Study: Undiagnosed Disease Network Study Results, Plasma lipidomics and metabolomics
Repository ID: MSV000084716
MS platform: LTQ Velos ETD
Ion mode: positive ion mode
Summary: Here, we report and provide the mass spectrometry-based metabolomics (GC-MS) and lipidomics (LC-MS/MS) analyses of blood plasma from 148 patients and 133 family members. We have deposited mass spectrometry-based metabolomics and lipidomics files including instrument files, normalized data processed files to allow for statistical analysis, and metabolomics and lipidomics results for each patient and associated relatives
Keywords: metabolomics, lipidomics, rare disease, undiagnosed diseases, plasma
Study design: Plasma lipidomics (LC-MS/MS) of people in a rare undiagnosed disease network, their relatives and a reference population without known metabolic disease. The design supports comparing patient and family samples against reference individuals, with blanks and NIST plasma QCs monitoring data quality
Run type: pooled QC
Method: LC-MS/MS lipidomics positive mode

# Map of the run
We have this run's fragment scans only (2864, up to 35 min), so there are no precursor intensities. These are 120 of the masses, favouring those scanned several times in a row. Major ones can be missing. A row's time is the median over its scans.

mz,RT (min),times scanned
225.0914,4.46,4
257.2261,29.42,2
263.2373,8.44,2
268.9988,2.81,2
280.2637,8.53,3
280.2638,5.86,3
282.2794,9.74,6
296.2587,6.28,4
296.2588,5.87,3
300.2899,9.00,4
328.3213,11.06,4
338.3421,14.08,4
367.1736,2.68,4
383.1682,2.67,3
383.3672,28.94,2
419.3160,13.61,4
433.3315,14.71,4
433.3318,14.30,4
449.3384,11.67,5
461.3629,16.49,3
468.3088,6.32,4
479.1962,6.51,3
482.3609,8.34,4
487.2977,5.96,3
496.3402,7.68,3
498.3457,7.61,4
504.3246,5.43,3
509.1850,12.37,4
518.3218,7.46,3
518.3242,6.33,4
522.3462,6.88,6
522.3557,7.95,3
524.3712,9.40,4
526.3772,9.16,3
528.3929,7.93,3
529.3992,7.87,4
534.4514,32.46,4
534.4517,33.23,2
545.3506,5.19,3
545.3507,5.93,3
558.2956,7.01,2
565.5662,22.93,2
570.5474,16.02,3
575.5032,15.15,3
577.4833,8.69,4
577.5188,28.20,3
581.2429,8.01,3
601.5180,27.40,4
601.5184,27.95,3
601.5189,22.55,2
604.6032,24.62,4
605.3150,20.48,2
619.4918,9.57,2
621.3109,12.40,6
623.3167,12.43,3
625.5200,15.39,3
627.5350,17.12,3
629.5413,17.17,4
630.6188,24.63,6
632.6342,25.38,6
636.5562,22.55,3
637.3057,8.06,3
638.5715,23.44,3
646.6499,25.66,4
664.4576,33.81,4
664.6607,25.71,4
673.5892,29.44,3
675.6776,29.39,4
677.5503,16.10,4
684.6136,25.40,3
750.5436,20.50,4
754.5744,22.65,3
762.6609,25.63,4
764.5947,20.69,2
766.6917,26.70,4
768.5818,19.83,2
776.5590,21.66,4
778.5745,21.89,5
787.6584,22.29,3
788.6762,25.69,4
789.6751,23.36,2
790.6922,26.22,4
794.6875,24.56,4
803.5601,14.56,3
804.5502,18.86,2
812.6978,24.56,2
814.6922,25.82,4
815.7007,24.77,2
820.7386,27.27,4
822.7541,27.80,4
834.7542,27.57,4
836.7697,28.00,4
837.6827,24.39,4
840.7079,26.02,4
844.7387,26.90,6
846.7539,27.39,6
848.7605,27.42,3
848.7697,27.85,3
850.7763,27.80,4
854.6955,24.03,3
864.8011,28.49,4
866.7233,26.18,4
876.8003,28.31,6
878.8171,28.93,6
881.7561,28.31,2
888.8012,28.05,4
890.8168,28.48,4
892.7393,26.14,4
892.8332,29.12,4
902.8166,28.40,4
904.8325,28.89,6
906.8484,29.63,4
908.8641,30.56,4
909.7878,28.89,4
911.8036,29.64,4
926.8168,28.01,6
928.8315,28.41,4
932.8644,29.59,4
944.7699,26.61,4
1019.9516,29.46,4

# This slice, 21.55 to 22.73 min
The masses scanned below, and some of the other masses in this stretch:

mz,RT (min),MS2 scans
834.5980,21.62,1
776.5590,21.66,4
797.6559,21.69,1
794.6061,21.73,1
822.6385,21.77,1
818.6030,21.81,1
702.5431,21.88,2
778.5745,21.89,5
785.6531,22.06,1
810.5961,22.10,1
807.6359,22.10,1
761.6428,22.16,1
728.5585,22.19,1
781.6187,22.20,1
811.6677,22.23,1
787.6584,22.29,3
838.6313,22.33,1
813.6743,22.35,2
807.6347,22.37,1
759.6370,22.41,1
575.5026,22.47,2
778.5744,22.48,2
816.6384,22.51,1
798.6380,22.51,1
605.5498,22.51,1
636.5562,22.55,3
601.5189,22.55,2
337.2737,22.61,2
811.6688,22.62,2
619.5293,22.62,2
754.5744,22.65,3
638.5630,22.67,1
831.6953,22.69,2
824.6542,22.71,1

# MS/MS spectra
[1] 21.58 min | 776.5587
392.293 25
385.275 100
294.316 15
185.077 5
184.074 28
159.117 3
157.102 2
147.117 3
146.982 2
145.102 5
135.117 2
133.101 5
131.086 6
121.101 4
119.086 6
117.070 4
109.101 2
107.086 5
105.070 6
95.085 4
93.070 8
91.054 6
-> The ion is C45H79NO7P+. Estimated probability 1.00. Class: Glycerophospholipids.
Assigned peaks:
392.293: C20H43NO4P+
385.275: C25H37O3+
294.316: C20H40N+
184.074: C5H15NO4P+
145.102: C11H13+
133.101: C10H13+
131.086: C10H11+
121.101: C9H13+
119.086: C9H11+
107.086: C8H11+
105.070: C8H9+
95.085: C7H11+
93.070: C7H9+
91.054: C7H7+

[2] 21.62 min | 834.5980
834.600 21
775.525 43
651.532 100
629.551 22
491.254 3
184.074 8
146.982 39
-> Tentative composition C46H86NNaO8P+. Estimated probability 0.59.
Assigned peaks:
834.600: C46H86NNaO8P+ precursor
775.525: C43H77NaO8P+ (loss of C3H9N)
146.982: C2H5NaO4P+

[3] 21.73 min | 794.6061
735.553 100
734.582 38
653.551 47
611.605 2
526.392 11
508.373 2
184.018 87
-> Tentative composition C46H85NO7P+. This scan alone may not settle the call.

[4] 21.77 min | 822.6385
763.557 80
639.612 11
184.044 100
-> Tentative composition C48H89NO7P+. This scan alone may not settle the call. Estimated probability 0.79.

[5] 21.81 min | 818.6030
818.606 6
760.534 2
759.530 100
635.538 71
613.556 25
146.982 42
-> C46H86NNaO7P+; most likely C46H86NO7P as [M+Na]+. No structure assigned. Estimated probability 0.99.
Assigned peaks:
818.606: C46H86NNaO7P+ precursor
759.530: C43H77NaO7P+ (loss of C3H9N)
613.556: C41H73O3+
146.982: C2H5NaO4P+

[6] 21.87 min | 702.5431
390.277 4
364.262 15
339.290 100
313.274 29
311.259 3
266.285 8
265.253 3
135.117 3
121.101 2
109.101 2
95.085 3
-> C39H77NO7P+; most likely C39H76NO7P as [M+H]+. No structure assigned. Estimated probability 0.99.
Assigned peaks:
390.277: C20H41NO4P+
364.262: C18H39NO4P+
339.290: C21H39O3+
313.274: C19H37O3+
266.285: C18H36N+

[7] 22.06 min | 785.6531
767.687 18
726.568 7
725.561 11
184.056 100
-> The ion is C45H90N2O6P+. Some main peaks are unassigned, so the spectrum may be mixed.

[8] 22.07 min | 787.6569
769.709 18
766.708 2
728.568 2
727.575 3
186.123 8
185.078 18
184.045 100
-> Tentative composition C45H90N2O6P+. What was isolated is the M+2 isotope of that ion.

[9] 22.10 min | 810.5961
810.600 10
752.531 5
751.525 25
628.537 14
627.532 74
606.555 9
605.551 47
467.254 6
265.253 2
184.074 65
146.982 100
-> Tentative composition C44H86NNaO8P+. This scan alone may not settle the call. Estimated probability 0.87.
Assigned peaks:
810.600: C44H86NNaO8P+ precursor
751.525: C41H77NaO8P+ (loss of C3H9N)
627.532: C39H72NaO4+
605.551: C39H73O4+
467.254: C23H41NaO6P+
146.982: C2H5NaO4P+

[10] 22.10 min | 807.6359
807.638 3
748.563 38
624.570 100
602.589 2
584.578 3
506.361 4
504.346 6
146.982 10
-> A weak lead: SM 40:2;O2, C45H89N2O6P, [M+Na]+. Estimated probability 0.51.
Assigned peaks:
807.638: C45H89N2NaO6P+ precursor
748.563: C42H80NNaO6P+ (loss of C3H9N)
506.361: C26H53NO6P+
504.346: C26H51NO6P+
146.982: C2H5NaO4P+

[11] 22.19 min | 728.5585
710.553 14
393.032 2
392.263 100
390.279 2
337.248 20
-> Likely the lipid PE 36:1 (C41H80NO8P, [M+H-H2O]+). This scan alone may not settle the call. Estimated probability 0.73.

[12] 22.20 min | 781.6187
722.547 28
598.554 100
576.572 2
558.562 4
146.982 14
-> C43H87N2NaO6P+; most likely C43H87N2O6P as [M+Na]+. No structure assigned. Estimated probability 0.95. Class: Sphingolipids.
Assigned peaks:
722.547: C40H78NNaO6P+ (loss of C3H9N)
146.982: C2H5NaO4P+

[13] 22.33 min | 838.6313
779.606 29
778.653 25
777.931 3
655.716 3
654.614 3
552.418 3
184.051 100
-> Tentative composition C48H89NO8P+. This scan alone may not settle the call. Estimated probability 0.71.

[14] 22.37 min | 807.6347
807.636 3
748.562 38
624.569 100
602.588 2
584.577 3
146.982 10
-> A weak lead: SM 40:2;O2, C45H89N2O6P, [M+Na]+. Estimated probability 0.51.
Assigned peaks:
807.636: C45H89N2NaO6P+ precursor
748.562: C42H80NNaO6P+ (loss of C3H9N)
624.569: C40H75NNaO2+
146.982: C2H5NaO4P+

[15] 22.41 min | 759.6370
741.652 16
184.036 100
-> Tentative composition C43H88N2O6P+. This scan alone may not settle the call.

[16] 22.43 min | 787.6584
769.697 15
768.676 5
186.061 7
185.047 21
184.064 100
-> A weak lead: SM 40:2;O2, C45H89N2O6P, [M+H]+. What was isolated is the M+2 isotope of that ion. Estimated probability 0.58.

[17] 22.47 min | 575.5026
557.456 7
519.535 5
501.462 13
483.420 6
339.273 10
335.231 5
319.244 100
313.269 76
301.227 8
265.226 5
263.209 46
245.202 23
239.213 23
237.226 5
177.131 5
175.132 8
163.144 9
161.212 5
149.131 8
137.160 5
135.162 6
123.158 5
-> Tentative composition C37H67O4+. This scan alone may not settle the call.

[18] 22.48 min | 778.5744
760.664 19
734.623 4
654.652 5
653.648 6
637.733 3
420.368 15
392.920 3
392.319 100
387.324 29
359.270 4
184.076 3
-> Tentative composition C45H81NO7P+. This scan alone may not settle the call. Estimated probability 0.79.

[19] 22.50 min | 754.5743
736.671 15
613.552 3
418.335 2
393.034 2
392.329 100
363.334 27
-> Tentative composition C43H81NO7P+. Estimated probability 0.72.
Assigned peaks:
392.329: C21H47NO3P+

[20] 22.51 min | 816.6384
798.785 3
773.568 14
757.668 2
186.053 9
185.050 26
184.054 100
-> Tentative composition C46H89NO8P+. What was isolated is the M+2 isotope of that ion.

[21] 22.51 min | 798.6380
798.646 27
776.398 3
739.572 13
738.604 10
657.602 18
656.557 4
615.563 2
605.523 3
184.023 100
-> Tentative composition C46H89NO7P+. This scan alone may not settle the call.

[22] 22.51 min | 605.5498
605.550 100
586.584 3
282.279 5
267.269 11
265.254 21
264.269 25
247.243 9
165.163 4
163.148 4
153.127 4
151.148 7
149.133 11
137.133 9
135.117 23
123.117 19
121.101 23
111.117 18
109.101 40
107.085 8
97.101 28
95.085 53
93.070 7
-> C39H73O4+; most likely C39H74O5 as [M+H-H2O]+. No structure assigned. Estimated probability 0.93.
Assigned peaks:
605.550: C39H73O4+ precursor
267.269: C18H35O+
247.243: C18H31+
165.163: C12H21+
163.148: C12H19+
153.127: C10H17O+
151.148: C11H19+
149.133: C11H17+
137.133: C10H17+
135.117: C10H15+
123.117: C9H15+
121.101: C9H13+
111.117: C8H15+
109.101: C8H13+
107.085: C8H11+
97.101: C7H13+
95.085: C7H11+
93.070: C7H9+

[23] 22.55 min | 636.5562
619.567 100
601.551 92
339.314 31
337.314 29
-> Tentative composition C39H74NO5+. This scan alone may not settle the call. Some main peaks are unassigned, so the spectrum may be mixed.

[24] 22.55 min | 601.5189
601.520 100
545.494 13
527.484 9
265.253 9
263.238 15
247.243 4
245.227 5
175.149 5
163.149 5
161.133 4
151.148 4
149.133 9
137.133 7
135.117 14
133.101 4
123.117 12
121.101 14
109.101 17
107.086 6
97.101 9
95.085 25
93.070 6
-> Tentative composition C39H69O4+. Estimated probability 0.85.
Assigned peaks:
601.520: C39H69O4+ precursor
545.494: C36H65O3+ (loss of C3H4O)
527.484: C36H63O2+ (loss of C3H6O2)
265.253: C18H33O+
263.238: C18H31O+
247.243: C18H31+
245.227: C18H29+
175.149: C13H19+
163.149: C12H19+
161.133: C12H17+
151.148: C11H19+
149.133: C11H17+
137.133: C10H17+
135.117: C10H15+
133.101: C10H13+
123.117: C9H15+
121.101: C9H13+
109.101: C8H13+
107.086: C8H11+
97.101: C7H13+
95.085: C7H11+
93.070: C7H9+

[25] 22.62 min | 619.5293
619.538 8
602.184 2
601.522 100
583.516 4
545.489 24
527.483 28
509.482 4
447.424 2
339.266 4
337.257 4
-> C39H71O5+; most likely C39H70O5 as [M+H]+. No structure assigned. This scan alone may not settle the call. Estimated probability 0.79.
Assigned peaks:
601.522: C39H69O4+ (loss of H2O)
527.483: C36H63O2+ (loss of C3H8O3)

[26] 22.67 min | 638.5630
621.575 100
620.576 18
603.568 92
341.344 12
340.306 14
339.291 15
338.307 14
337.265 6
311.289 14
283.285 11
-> Reads as inorganic or metal-containing ion. Estimated probability 0.80.

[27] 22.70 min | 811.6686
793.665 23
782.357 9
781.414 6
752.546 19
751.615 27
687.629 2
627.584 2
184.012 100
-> Tentative composition C47H92N2O6P+. This scan alone may not settle the call.

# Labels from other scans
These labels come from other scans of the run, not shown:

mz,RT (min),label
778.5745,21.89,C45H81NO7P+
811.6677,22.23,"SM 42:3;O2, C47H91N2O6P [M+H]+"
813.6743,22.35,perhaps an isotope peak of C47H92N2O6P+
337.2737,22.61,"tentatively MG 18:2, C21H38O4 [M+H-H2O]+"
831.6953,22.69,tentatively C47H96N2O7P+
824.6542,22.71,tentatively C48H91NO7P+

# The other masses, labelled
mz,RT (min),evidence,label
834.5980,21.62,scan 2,tentatively C46H86NNaO8P+
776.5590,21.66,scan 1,C45H79NO7P+
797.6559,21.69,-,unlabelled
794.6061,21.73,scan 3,tentatively C46H85NO7P+
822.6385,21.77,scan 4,tentatively C48H89NO7P+
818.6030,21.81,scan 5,probably C46H86NO7P [M+Na]+
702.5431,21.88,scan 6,probably C39H76NO7P [M+H]+
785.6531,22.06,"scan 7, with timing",probably [M+H]+ of the molecule that gives 807.6359 (tentatively SM 40:2;O2)
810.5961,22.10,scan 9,tentatively C44H86NNaO8P+
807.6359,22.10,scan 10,"tentatively SM 40:2;O2, C45H89N2O6P [M+Na]+"
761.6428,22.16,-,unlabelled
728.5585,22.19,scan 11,"likely PE 36:1, C41H80NO8P [M+H-H2O]+"
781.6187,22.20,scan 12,probably C43H87N2O6P [M+Na]+
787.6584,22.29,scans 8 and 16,perhaps an isotope peak of C45H90N2O6P+
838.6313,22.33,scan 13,tentatively C48H89NO8P+
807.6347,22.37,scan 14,"tentatively SM 40:2;O2, C45H89N2O6P [M+Na]+"
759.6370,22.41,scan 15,tentatively C43H88N2O6P+
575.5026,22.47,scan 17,tentatively C37H67O4+
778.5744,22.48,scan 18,tentatively C45H81NO7P+
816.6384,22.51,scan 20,perhaps an isotope peak of C46H89NO8P+
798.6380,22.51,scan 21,tentatively C46H89NO7P+
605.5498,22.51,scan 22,probably C39H74O5 [M+H-H2O]+
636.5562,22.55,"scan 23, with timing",probably [M+NH4]+ of the molecule that gives 619.5293 (C39H70O5)
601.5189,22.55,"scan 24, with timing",probably [M+H-H2O]+ of the molecule that gives 619.5293 (C39H70O5)
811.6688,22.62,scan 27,tentatively C47H92N2O6P+
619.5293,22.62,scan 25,probably C39H70O5 [M+H]+
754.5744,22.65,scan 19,tentatively C43H81NO7P+
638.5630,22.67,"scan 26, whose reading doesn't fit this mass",unlabelled

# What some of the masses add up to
- At 22.10 min, 2 masses probably come from one molecule, tentatively SM 40:2;O2 (C45H89N2O6P): 807.6359 [M+Na]+ and 785.6531 [M+H]+.
- At 22.62 min, 3 masses probably come from one molecule, C39H70O5: 619.5293 [M+H]+, 636.5562 [M+NH4]+ and 601.5189 [M+H-H2O]+.